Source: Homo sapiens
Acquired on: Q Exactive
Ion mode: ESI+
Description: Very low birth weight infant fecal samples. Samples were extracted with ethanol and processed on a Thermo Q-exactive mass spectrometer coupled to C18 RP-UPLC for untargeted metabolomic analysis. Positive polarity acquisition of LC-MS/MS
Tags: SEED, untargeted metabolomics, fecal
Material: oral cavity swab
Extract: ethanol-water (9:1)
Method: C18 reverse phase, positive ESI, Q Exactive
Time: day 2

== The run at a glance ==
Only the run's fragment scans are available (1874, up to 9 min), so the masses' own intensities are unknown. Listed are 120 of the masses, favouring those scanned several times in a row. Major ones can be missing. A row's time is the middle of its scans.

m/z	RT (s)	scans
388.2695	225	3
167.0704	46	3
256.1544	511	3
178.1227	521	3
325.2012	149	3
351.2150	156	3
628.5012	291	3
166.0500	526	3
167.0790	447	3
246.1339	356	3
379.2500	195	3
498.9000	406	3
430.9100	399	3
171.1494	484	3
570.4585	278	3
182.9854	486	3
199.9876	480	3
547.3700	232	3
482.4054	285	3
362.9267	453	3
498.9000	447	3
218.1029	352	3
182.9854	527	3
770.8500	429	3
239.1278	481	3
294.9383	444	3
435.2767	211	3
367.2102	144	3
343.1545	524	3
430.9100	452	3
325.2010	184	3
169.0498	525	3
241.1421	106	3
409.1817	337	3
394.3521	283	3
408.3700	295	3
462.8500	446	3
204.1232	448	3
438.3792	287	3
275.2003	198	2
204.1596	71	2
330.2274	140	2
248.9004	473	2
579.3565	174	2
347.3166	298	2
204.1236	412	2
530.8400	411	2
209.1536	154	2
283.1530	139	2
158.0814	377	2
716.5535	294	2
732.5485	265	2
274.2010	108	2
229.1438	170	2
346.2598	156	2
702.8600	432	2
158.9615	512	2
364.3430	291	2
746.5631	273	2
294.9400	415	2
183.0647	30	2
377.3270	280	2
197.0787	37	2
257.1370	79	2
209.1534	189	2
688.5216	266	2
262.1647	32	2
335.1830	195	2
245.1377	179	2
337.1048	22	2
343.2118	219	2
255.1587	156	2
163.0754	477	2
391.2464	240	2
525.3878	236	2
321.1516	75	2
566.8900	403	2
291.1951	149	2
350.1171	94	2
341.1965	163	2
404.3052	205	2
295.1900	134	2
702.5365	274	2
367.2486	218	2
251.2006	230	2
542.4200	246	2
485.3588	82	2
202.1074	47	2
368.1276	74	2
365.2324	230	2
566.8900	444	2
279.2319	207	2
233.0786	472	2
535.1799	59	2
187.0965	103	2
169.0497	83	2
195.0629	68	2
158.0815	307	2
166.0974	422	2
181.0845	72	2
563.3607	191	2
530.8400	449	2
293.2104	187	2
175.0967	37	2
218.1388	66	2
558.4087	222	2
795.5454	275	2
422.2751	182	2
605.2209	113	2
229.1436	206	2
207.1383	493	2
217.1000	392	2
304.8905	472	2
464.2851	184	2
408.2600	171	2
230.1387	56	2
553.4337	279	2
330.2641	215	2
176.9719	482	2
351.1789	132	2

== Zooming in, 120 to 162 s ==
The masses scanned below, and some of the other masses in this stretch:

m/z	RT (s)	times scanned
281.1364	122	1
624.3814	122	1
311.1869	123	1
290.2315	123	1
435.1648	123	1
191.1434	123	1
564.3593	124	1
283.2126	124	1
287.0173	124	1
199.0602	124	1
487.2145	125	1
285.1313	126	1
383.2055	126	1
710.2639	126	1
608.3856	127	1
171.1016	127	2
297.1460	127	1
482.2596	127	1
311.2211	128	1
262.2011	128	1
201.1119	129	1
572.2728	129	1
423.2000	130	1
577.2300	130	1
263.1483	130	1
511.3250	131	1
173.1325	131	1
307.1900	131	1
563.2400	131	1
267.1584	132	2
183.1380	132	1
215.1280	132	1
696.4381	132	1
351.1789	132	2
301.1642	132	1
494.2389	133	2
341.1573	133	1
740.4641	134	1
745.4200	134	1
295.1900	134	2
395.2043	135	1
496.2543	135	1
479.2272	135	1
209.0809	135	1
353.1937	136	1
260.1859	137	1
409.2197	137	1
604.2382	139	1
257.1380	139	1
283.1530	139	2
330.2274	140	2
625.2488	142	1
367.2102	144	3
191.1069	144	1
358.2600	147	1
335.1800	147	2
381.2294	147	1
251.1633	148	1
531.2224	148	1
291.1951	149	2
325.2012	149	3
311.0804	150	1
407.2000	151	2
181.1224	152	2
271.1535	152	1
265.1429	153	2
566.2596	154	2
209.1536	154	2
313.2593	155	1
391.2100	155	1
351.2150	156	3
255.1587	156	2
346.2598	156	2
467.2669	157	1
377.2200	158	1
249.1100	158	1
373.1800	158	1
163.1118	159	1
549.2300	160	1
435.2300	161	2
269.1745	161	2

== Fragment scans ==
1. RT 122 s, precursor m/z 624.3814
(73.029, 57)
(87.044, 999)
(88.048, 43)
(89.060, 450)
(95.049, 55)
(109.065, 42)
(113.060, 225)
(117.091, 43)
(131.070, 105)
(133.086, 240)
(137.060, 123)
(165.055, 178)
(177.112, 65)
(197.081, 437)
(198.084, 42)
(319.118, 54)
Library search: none. No formula scored well. By mass alone: 89.060 C4H9O2+, 87.044 C4H7O2+, 73.029 C3H5O2+. Possible markers: 89.060 (polyethylene glycol unit).

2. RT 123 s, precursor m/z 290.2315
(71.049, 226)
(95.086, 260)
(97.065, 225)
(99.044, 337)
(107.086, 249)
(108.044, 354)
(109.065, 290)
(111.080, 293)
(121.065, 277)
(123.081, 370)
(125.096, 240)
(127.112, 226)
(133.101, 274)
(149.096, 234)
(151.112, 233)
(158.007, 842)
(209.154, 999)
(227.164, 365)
Tentative composition C15H32NO4+.
Fragment ions: 71.049 C4H7O+; 95.086 C7H11+; 97.065 C6H9O+; 99.044 C5H7O2+; 107.086 C8H11+; 109.065 C7H9O+; 111.080 C7H11O+; 121.065 C8H9O+; 125.096 C8H13O+; 127.112 C8H15O+; 133.101 C10H13+; 149.096 C10H13O+; 151.112 C10H15O+; 209.154 C13H21O2+; 227.164 C13H23O3+

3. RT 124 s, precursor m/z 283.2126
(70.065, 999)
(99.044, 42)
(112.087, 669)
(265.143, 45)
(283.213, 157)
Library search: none. Candidate ion formulas, none certain: C14H27N4O2+ 0.37. By mass alone: 70.065 C4H8N+. Possible markers: 70.065 (proline immonium).

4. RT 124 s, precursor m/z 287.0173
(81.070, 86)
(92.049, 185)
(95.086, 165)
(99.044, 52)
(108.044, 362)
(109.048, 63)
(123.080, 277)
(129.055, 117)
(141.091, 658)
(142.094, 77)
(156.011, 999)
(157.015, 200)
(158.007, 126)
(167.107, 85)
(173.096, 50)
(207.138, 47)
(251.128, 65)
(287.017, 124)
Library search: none. No formula scored well. By mass alone: 81.070 C6H9+.

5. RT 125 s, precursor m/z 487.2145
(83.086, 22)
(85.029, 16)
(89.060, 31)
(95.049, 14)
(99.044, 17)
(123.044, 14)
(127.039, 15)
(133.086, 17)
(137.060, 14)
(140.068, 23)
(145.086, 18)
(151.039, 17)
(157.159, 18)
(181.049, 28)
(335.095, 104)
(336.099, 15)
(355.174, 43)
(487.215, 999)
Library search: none. No formula scored well. Neutral losses: C5H8O4 to 355.174. By mass alone: 157.159 C10H21O+, 89.060 C4H9O2+, 85.029 C4H5O2+, 83.086 C6H11+. Possible markers: 89.060 (polyethylene glycol unit).

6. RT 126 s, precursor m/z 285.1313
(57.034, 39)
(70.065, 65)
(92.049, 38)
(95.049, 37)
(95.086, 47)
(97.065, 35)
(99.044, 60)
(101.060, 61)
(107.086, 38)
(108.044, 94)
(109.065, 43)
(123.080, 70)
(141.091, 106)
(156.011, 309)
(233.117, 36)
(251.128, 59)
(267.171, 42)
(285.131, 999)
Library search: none. No formula scored well. By mass alone: 107.086 C8H11+, 95.086 C7H11+, 92.049 C6H6N+, 70.065 C4H8N+, 57.034 C3H5O+. Possible markers: 70.065 (proline immonium).

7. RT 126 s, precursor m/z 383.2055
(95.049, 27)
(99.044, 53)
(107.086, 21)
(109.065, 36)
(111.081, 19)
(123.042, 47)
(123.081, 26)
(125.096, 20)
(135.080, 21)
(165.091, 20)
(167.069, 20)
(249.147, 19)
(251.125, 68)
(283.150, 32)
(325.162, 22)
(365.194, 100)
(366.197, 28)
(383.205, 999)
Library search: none. No formula scored well. Neutral losses: H2O to 365.194. By mass alone: 125.096 C8H13O+, 107.086 C8H11+.

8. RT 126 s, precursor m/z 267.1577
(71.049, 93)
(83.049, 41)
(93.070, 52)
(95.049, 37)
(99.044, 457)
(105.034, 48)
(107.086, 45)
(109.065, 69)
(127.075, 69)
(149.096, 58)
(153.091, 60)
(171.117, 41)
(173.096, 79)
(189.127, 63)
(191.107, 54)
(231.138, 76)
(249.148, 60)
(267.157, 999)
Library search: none. Candidate ion formulas, none certain: C15H23O4+ 0.77. Under C15H23O4+: fragment formulas: 249.148 C15H21O3+, 231.138 C15H19O2+, 191.107 C12H15O2+, 189.127 C13H17O+, 173.096 C12H13O+, 171.117 C13H15+, 153.091 C9H13O2+, 149.096 C10H13O+, 127.075 C7H11O2+, 109.065 C7H9O+, 107.086 C8H11+, 105.034 C7H5O+, 99.044 C5H7O2+, 95.049 C6H7O+, 93.070 C7H9+, 83.049 C5H7O+, 71.049 C4H7O+. Neutral losses: H2O to 249.148.

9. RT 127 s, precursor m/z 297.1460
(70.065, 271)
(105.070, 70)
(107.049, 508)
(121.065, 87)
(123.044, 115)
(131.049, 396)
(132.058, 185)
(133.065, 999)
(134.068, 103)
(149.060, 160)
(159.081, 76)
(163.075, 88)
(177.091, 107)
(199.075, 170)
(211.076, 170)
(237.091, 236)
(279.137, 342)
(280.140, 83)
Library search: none. Candidate ion formulas, none certain: C11H25N2O5S+ 0.33; C14H21N2O5+ 0.10. By mass alone: 105.070 C8H9+, 70.065 C4H8N+. Possible markers: 70.065 (proline immonium).

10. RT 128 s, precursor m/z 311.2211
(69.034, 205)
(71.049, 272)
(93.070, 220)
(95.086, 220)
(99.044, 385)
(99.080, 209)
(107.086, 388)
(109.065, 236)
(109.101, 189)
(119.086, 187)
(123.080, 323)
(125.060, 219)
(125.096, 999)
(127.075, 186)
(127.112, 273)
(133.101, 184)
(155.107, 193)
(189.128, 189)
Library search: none. No formula scored well. By mass alone: 133.101 C10H13+, 119.086 C9H11+, 109.101 C8H13+, 107.086 C8H11+, 95.086 C7H11+, 93.070 C7H9+, 71.049 C4H7O+, 69.034 C4H5O+.

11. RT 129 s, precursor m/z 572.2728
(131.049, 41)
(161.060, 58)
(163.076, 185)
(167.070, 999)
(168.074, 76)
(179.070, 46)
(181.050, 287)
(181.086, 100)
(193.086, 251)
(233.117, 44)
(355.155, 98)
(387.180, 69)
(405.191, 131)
[M+NH4]+ of C27H38O12; a weak lead is Ssioriside, COc1cc(CC(CO)C(COC2OCC(O)C(O)C2O)Cc2cc(OC)c(O)c(OC)c2)cc(OC)c1O or something close to it.
Fragment ions: 131.049 C9H7O+; 161.060 C10H9O2+; 163.076 C10H11O2+; 167.070 C9H11O3+; 179.070 C10H11O3+; 181.050 C9H9O4+; 181.086 C10H13O3+; 193.086 C11H13O3+; 233.117 C14H17O3+; 405.191 C22H29O7+

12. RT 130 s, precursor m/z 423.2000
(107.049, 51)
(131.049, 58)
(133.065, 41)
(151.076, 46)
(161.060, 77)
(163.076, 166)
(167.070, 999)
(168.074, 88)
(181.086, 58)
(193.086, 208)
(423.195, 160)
[M+H]+ of C22H30O8; best candidate, uncertain: 5,5'-Dimethoxysecoisolariciresinol, COc1cc(CC(CO)C(CO)Cc2cc(OC)c(O)c(OC)c2)cc(OC)c1O.
Candidates for C22H30O8 [M+H]+, with the chance of each: 5,5'-Dimethoxysecoisolariciresinol, COc1cc(CC(CO)C(CO)Cc2cc(OC)c(O)c(OC)c2)cc(OC)c1O, p=0.56; COc1cc(CC(O)C(O)CC(O)CCc2cc(OC)c(O)c(OC)c2)ccc1O, p=0.04; none of these, p=0.40
Fragment ions: 107.049 C7H7O+; 131.049 C9H7O+; 133.065 C9H9O+; 151.076 C9H11O2+; 161.060 C10H9O2+; 163.076 C10H11O2+; 167.070 C9H11O3+; 181.086 C10H13O3+; 193.086 C11H13O3+

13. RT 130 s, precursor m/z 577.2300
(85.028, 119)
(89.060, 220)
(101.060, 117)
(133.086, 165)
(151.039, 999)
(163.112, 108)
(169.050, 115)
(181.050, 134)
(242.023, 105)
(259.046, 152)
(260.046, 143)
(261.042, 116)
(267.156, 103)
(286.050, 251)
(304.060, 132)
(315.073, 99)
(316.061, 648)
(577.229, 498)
Appears at about the same time as scan 11, and the two masses fit one molecule, C27H38O12, as [M+NH4]+ there and [M+Na]+ here. From this scan alone: Ion formula C29H37O12+; adduct and structure open. This scan alone may not settle the call.
Fragment ions: 85.028 C4H5O2+; 89.060 C4H9O2+; 101.060 C5H9O2+; 133.086 C6H13O3+; 151.039 C8H7O3+; 163.112 C11H15O+; 169.050 C8H9O4+; 181.050 C9H9O4+; 259.046 C10H11O8+; 577.229 C29H37O12+ precursor

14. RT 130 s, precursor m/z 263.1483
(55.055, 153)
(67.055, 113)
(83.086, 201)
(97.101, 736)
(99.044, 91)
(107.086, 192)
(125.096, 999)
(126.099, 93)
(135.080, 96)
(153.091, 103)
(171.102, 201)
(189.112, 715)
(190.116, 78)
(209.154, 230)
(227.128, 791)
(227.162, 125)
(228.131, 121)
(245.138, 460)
C12H22O6, [M+H]+: MG 9:1;O2 or an isomer (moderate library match).
Fragment ions: 55.055 C4H7+; 67.055 C5H7+; 83.086 C6H11+; 97.101 C7H13+; 107.086 C8H11+; 125.096 C8H13O+; 135.080 C9H11O+; 153.091 C9H13O2+; 171.102 C9H15O3+; 189.112 C9H17O4+; 227.128 C12H19O4+; 245.138 C12H21O5+

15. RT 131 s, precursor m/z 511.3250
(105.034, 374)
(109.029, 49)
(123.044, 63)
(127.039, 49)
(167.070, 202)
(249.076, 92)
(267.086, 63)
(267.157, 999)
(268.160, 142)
Ion formula C26H48NaO8+; adduct and structure open. This scan alone may not settle the call.
Fragment ions: 105.034 C7H5O+; 109.029 C6H5O2+; 123.044 C7H7O2+; 127.039 C6H7O3+; 167.070 C9H11O3+; 267.157 C13H24NaO4+

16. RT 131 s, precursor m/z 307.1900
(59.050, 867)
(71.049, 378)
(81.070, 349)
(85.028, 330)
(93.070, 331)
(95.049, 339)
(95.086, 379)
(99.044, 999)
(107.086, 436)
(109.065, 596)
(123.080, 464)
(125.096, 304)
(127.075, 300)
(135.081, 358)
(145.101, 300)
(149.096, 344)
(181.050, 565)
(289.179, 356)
Likely formula C18H26O4 ([M+H]+, ion C18H27O4+).
Fragment ions: 59.050 C3H7O+; 71.049 C4H7O+; 81.070 C6H9+; 85.028 C4H5O2+; 93.070 C7H9+; 95.049 C6H7O+; 95.086 C7H11+; 99.044 C5H7O2+; 107.086 C8H11+; 109.065 C7H9O+; 125.096 C8H13O+; 127.075 C7H11O2+; 135.081 C9H11O+; 145.101 C11H13+; 149.096 C10H13O+; 181.050 C9H9O4+; 289.179 C18H25O3+

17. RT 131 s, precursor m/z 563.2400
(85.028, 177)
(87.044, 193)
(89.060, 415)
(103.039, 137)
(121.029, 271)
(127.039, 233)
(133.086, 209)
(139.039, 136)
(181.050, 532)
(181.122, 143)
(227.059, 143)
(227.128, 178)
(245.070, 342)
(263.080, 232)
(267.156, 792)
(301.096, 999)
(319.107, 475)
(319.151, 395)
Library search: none. No formula scored well. By mass alone: 103.039 C4H7O3+, 89.060 C4H9O2+, 87.044 C4H7O2+, 85.028 C4H5O2+. Possible markers: 89.060 (polyethylene glycol unit).

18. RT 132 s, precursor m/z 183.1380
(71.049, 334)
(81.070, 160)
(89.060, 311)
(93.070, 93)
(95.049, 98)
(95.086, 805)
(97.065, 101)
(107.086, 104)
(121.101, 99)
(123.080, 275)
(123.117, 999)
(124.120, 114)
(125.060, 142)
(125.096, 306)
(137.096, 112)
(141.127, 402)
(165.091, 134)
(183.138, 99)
Likely formula C11H18O2 ([M+H]+, ion C11H19O2+).
Candidates for C11H18O2 [M+H]+, with the chance of each: 6-(3-hexenyl)tetrahydro-2H-pyran-2-one, CCC=CCCC1CCCC(=O)O1, p=0.11; none of these, p=0.89
Fragment ions: 71.049 C4H7O+; 81.070 C6H9+; 93.070 C7H9+; 95.049 C6H7O+; 95.086 C7H11+; 97.065 C6H9O+; 107.086 C8H11+; 121.101 C9H13+; 123.117 C9H15+; 125.060 C7H9O2+; 125.096 C8H13O+; 137.096 C9H13O+; 141.127 C9H17O+; 183.138 C11H19O2+ precursor

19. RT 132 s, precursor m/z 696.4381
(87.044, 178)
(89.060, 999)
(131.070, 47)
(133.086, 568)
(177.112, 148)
Likely HO-PEG15-OH, OCCOCCOCCOCCOCCOCCOCCOCCOCCOCCOCCOCCOCCOCCOCCO (C30H62O16, [M+NH4]+).
Candidates for C30H62O16 [M+NH4]+, with the chance of each: HO-PEG15-OH, OCCOCCOCCOCCOCCOCCOCCOCCOCCOCCOCCOCCOCCOCCOCCO, p=0.89; none of these, p=0.11
Fragment ions: 87.044 C4H7O2+; 89.060 C4H9O2+; 131.070 C6H11O3+; 133.086 C6H13O3+; 177.112 C8H17O4+

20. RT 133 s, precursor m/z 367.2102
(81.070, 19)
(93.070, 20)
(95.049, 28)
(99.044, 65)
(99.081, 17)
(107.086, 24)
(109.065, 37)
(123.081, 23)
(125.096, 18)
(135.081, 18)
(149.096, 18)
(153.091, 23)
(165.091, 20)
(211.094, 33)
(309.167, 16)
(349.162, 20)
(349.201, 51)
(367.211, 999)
Tentative composition C18H32NaO6+.
Fragment ions: 81.070 C6H9+; 93.070 C7H9+; 95.049 C6H7O+; 99.044 C5H7O2+; 99.081 C6H11O+; 107.086 C8H11+; 109.065 C7H9O+; 125.096 C8H13O+; 135.081 C9H11O+; 149.096 C10H13O+; 153.091 C9H13O2+; 165.091 C10H13O2+; 211.094 C9H16NaO4+; 309.167 C15H26NaO5+; 349.201 C18H30NaO5+; 367.211 C18H32NaO6+ precursor

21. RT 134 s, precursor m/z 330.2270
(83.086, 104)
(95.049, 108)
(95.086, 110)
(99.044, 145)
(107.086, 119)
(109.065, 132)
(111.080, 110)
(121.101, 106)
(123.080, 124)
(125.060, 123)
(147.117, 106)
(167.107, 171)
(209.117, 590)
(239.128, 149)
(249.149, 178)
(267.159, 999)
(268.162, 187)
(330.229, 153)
Likely formula C17H28O5 ([M+NH4]+, ion C17H32NO5+).
Candidates for C17H28O5 [M+NH4]+, with the chance of each: Arteether, CCOC1OC2OC3(C)CCC4C(C)CCC(C1C)C24OO3, p=0.23; none of these, p=0.77
Fragment ions: 83.086 C6H11+; 95.049 C6H7O+; 95.086 C7H11+; 99.044 C5H7O2+; 107.086 C8H11+; 109.065 C7H9O+; 111.080 C7H11O+; 121.101 C9H13+; 125.060 C7H9O2+; 147.117 C11H15+; 167.107 C10H15O2+; 249.149 C15H21O3+; 267.159 C15H23O4+; 330.229 C17H32NO5+ precursor

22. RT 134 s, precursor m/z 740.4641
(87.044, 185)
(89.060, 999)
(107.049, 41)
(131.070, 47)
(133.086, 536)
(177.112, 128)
Likely HO-PEG16-OH, OCCOCCOCCOCCOCCOCCOCCOCCOCCOCCOCCOCCOCCOCCOCCOCCO (C32H66O17, [M+NH4]+). Class: Organooxygen compounds.
Candidates for C32H66O17 [M+NH4]+, with the chance of each: HO-PEG16-OH, OCCOCCOCCOCCOCCOCCOCCOCCOCCOCCOCCOCCOCCOCCOCCOCCO, p=0.84; none of these, p=0.16
Fragment ions: 87.044 C4H7O2+; 89.060 C4H9O2+; 107.049 C7H7O+; 131.070 C6H11O3+; 133.086 C6H13O3+; 177.112 C8H17O4+

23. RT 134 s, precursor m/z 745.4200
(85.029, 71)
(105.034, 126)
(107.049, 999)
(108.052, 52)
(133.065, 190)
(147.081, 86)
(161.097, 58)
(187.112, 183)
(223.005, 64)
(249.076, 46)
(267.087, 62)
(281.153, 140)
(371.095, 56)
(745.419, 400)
Elutes with scan 22, and together they fit one molecule, C32H66O17, as [M+NH4]+ there and [M+Na]+ here. [M+Na]+ of C32H66O17; best candidate, uncertain: HO-PEG16-OH, OCCOCCOCCOCCOCCOCCOCCOCCOCCOCCOCCOCCOCCOCCOCCOCCO. This scan alone may not settle the call.
Candidates for C32H66O17 [M+Na]+, with the chance of each: HO-PEG16-OH, OCCOCCOCCOCCOCCOCCOCCOCCOCCOCCOCCOCCOCCOCCOCCOCCO, p=0.56; CCOC(O)COCCOCCOCCOCCOCCOCCOCCOCCOCCOCCOCCOCCOCCOCCO, p=0.04; none of these, p=0.40
Fragment ions: 85.029 C4H5O2+; 105.034 C7H5O+; 107.049 C7H7O+; 133.065 C9H9O+; 147.081 C10H11O+; 161.097 C11H13O+; 187.112 C13H15O+; 249.076 C13H13O5+; 267.087 C13H15O6+; 745.419 C32H66NaO17+ precursor

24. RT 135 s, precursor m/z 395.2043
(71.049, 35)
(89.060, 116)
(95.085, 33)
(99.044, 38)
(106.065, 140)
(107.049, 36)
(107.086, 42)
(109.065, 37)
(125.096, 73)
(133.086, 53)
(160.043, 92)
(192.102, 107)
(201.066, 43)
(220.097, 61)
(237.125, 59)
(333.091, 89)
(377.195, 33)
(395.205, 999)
Likely formula C19H32O7 ([M+Na]+, ion C19H32NaO7+). Another ion of the same compound would help confirm this.
Fragment ions: 71.049 C4H7O+; 89.060 C4H9O2+; 95.085 C7H11+; 99.044 C5H7O2+; 107.049 C7H7O+; 107.086 C8H11+; 109.065 C7H9O+; 125.096 C8H13O+; 133.086 C6H13O3+; 377.195 C19H30NaO6+; 395.205 C19H32NaO7+ precursor

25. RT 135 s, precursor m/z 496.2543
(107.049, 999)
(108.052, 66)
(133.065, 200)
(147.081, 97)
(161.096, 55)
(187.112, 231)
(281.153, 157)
[M+NH4]+ of C25H34O9; a weak lead is OCC1OC(OC(CCc2ccc(O)cc2)CC(O)CCc2ccc(O)cc2)C(O)C(O)C1O or something close to it.
Fragment ions: 107.049 C7H7O+; 133.065 C9H9O+; 147.081 C10H11O+; 161.096 C11H13O+; 187.112 C13H15O+

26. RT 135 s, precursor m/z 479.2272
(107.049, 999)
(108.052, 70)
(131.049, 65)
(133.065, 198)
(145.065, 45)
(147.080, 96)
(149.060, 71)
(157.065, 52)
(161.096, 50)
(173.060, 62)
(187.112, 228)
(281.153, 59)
Appears at about the same time as scan 25, and the two masses fit one molecule, C25H34O9, as [M+NH4]+ there and [M+H]+ here. [M+H]+ of C25H34O9; a weak lead is OCC1OC(OC(CCc2ccc(O)cc2)CC(O)CCc2ccc(O)cc2)C(O)C(O)C1O or something close to it.
Fragment ions: 107.049 C7H7O+; 131.049 C9H7O+; 133.065 C9H9O+; 145.065 C10H9O+; 147.080 C10H11O+; 149.060 C9H9O2+; 157.065 C11H9O+; 161.096 C11H13O+; 173.060 C11H9O2+; 187.112 C13H15O+; 281.153 C19H21O2+

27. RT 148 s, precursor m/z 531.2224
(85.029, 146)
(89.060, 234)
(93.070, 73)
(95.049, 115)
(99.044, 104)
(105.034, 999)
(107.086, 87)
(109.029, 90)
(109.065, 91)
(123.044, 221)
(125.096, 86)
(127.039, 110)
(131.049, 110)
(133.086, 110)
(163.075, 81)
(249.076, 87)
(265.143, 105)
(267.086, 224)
Tentative composition C28H35O10+.
Fragment ions: 85.029 C4H5O2+; 89.060 C4H9O2+; 93.070 C7H9+; 95.049 C6H7O+; 99.044 C5H7O2+; 105.034 C7H5O+; 107.086 C8H11+; 109.029 C6H5O2+; 109.065 C7H9O+; 123.044 C7H7O2+; 125.096 C8H13O+; 127.039 C6H7O3+; 131.049 C9H7O+; 133.086 C6H13O3+; 163.075 C10H11O2+; 249.076 C13H13O5+; 265.143 C15H21O4+; 267.086 C13H15O6+

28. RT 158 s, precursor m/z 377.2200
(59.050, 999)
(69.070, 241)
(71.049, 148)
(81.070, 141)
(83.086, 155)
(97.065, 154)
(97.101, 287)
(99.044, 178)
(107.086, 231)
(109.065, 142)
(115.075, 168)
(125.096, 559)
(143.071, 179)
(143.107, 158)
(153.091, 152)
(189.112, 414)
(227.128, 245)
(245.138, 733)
Tentative composition C18H33O8+.
Fragment ions: 59.050 C3H7O+; 69.070 C5H9+; 71.049 C4H7O+; 81.070 C6H9+; 83.086 C6H11+; 97.065 C6H9O+; 97.101 C7H13+; 99.044 C5H7O2+; 107.086 C8H11+; 109.065 C7H9O+; 115.075 C6H11O2+; 125.096 C8H13O+; 143.071 C7H11O3+; 143.107 C8H15O2+; 153.091 C9H13O2+; 189.112 C9H17O4+; 227.128 C12H19O4+; 245.138 C12H21O5+

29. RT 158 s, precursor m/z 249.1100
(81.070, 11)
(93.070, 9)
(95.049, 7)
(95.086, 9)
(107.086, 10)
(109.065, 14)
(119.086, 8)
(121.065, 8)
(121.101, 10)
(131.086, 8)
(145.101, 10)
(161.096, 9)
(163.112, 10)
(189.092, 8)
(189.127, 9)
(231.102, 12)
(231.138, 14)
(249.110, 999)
Tentative composition C12H18NaO4+.
Fragment ions: 81.070 C6H9+; 93.070 C7H9+; 95.049 C6H7O+; 95.086 C7H11+; 107.086 C8H11+; 109.065 C7H9O+; 119.086 C9H11+; 121.065 C8H9O+; 121.101 C9H13+; 131.086 C10H11+; 145.101 C11H13+; 161.096 C11H13O+; 163.112 C11H15O+; 189.092 C12H13O2+; 249.110 C12H18NaO4+ precursor

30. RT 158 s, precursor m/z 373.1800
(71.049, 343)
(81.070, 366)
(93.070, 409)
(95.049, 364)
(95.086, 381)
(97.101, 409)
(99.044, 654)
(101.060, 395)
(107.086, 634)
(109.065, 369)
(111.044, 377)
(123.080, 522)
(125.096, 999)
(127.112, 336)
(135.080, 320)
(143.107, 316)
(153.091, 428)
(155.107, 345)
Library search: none. Candidate ion formulas, none certain: C25H25O3+ 0.59. Under C25H25O3+: assigned product ions: 155.107 C9H15O2+, 153.091 C9H13O2+, 143.107 C8H15O2+, 135.080 C9H11O+, 127.112 C8H15O+, 125.096 C8H13O+, 111.044 C6H7O2+, 109.065 C7H9O+, 107.086 C8H11+, 101.060 C5H9O2+, 99.044 C5H7O2+, 97.101 C7H13+, 95.086 C7H11+, 95.049 C6H7O+, 93.070 C7H9+, 81.070 C6H9+, 71.049 C4H7O+.

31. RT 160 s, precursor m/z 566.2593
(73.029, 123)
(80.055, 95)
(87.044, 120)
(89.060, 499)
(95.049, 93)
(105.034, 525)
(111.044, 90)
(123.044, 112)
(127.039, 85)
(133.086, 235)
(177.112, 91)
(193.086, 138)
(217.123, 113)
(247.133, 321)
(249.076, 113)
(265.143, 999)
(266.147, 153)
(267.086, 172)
Tentative composition C28H40NO11+.
Fragment ions: 73.029 C3H5O2+; 87.044 C4H7O2+; 89.060 C4H9O2+; 95.049 C6H7O+; 105.034 C7H5O+; 111.044 C6H7O2+; 123.044 C7H7O2+; 127.039 C6H7O3+; 133.086 C6H13O3+; 177.112 C8H17O4+; 193.086 C11H13O3+; 217.123 C14H17O2+; 247.133 C15H19O3+; 249.076 C13H13O5+; 265.143 C15H21O4+; 267.086 C13H15O6+

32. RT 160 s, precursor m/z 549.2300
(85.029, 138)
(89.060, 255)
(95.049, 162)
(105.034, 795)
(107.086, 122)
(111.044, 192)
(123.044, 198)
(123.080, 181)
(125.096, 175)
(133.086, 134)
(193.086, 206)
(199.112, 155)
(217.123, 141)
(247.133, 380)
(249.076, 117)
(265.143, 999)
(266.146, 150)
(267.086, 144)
Likely formula C28H36O11 ([M+H]+, ion C28H37O11+).
Fragment ions: 85.029 C4H5O2+; 89.060 C4H9O2+; 95.049 C6H7O+; 105.034 C7H5O+; 107.086 C8H11+; 111.044 C6H7O2+; 123.044 C7H7O2+; 125.096 C8H13O+; 133.086 C6H13O3+; 193.086 C11H13O3+; 199.112 C14H15O+; 217.123 C14H17O2+; 247.133 C15H19O3+; 249.076 C13H13O5+; 265.143 C15H21O4+; 267.086 C13H15O6+

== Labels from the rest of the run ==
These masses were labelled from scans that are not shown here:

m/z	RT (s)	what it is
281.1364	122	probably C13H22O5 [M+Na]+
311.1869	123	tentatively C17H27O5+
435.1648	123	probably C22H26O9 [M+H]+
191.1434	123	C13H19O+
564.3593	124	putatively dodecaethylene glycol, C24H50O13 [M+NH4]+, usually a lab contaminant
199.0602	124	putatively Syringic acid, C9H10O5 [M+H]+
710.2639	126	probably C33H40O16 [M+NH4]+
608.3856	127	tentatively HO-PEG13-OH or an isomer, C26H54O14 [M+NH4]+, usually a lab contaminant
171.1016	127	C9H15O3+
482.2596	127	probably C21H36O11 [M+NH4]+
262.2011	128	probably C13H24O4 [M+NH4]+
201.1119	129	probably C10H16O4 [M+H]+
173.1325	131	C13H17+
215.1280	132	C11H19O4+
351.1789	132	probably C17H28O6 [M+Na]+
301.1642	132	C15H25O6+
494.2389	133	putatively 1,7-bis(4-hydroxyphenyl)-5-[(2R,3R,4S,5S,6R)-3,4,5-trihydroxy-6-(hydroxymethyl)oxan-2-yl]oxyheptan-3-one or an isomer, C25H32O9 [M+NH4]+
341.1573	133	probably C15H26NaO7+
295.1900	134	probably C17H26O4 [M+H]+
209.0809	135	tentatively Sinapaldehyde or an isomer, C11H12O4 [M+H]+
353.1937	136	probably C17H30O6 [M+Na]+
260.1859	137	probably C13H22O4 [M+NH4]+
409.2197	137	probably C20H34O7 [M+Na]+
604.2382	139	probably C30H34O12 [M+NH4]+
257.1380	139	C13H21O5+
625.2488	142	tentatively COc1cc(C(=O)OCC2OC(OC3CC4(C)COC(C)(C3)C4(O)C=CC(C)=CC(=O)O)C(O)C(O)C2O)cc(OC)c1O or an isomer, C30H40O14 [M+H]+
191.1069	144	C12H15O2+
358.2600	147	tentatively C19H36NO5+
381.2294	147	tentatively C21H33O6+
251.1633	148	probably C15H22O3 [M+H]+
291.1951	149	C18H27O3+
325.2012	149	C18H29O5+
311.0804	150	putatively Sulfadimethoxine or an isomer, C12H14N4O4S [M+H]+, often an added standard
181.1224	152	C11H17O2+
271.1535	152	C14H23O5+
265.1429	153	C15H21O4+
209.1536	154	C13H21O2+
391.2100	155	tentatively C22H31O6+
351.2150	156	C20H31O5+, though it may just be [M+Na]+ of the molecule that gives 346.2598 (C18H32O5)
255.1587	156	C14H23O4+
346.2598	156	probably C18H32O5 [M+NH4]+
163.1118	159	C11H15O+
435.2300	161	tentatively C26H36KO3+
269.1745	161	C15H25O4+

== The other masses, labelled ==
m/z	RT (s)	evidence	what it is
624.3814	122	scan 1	not assigned
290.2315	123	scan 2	tentatively C15H32NO4+
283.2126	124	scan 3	not assigned
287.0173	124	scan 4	not assigned
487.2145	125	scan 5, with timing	probably [M+Na]+ of the molecule that gives 482.2596 (C21H36O11)
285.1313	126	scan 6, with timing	probably [M+Na]+ of the molecule that gives 263.1483 (tentatively MG 9:1;O2 or an isomer)
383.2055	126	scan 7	not assigned
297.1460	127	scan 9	not assigned
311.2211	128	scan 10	not assigned
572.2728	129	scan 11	tentatively Ssioriside or an isomer, C27H38O12 [M+NH4]+
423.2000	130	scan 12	tentatively 5,5'-Dimethoxysecoisolariciresinol, C22H30O8 [M+H]+
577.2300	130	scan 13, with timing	probably C29H37O12+, though it may just be [M+Na]+ of the molecule that gives 572.2728 (tentatively Ssioriside or an isomer)
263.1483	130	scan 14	tentatively MG 9:1;O2 or an isomer, C12H22O6 [M+H]+
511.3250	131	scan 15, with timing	probably [2M+Na]+ of the molecule that gives 262.2011 (C13H24O4)
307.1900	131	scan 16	probably C18H26O4 [M+H]+
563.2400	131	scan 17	not assigned
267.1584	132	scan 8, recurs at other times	not assigned (perhaps background, or a peak's tail)
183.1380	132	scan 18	probably C11H18O2 [M+H]+
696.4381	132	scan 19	likely HO-PEG15-OH, C30H62O16 [M+NH4]+, usually a lab contaminant
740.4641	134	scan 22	likely HO-PEG16-OH, C32H66O17 [M+NH4]+, usually a lab contaminant
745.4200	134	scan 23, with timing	probably [M+Na]+ of the molecule that gives 740.4641 (likely HO-PEG16-OH), usually a lab contaminant
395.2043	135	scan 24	probably C19H32O7 [M+Na]+
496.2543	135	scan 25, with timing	probably [M+NH4]+ of the molecule that gives 479.2272 (C25H34O9)
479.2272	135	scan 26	tentatively OCC1OC(OC(CCc2ccc(O)cc2)CC(O)CCc2ccc(O)cc2)C(O)C(O)C1O or an isomer, C25H34O9 [M+H]+
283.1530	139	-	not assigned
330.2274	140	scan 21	probably C17H28O5 [M+NH4]+
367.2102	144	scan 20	tentatively C18H32NaO6+
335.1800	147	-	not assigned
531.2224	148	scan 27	tentatively C28H35O10+
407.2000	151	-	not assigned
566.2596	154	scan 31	tentatively C28H40NO11+
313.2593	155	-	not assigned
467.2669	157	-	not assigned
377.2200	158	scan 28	tentatively C18H33O8+
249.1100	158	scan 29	tentatively C12H18NaO4+
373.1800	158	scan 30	not assigned
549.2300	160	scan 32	probably C28H36O11 [M+H]+

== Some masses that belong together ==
- At 127 s, 2 masses probably come from one molecule, C21H36O11: 482.2596 [M+NH4]+ and 487.2145 [M+Na]+.
- At 128 s, 2 masses probably come from one molecule, C13H24O4: 262.2011 [M+NH4]+ and 511.3250 [2M+Na]+.
- At 130 s, 2 masses probably come from one molecule, tentatively MG 9:1;O2 or an isomer (C12H22O6): 263.1483 [M+H]+ and 285.1313 [M+Na]+.
- At 134 s, 2 masses probably come from one molecule, likely HO-PEG16-OH (C32H66O17), usually a lab contaminant: 740.4641 [M+NH4]+ and 745.4200 [M+Na]+.
- At 135 s, 2 masses probably come from one molecule, tentatively OCC1OC(OC(CCc2ccc(O)cc2)CC(O)CCc2ccc(O)cc2)C(O)C(O)C1O or an isomer (C25H34O9): 479.2272 [M+H]+ and 496.2543 [M+NH4]+.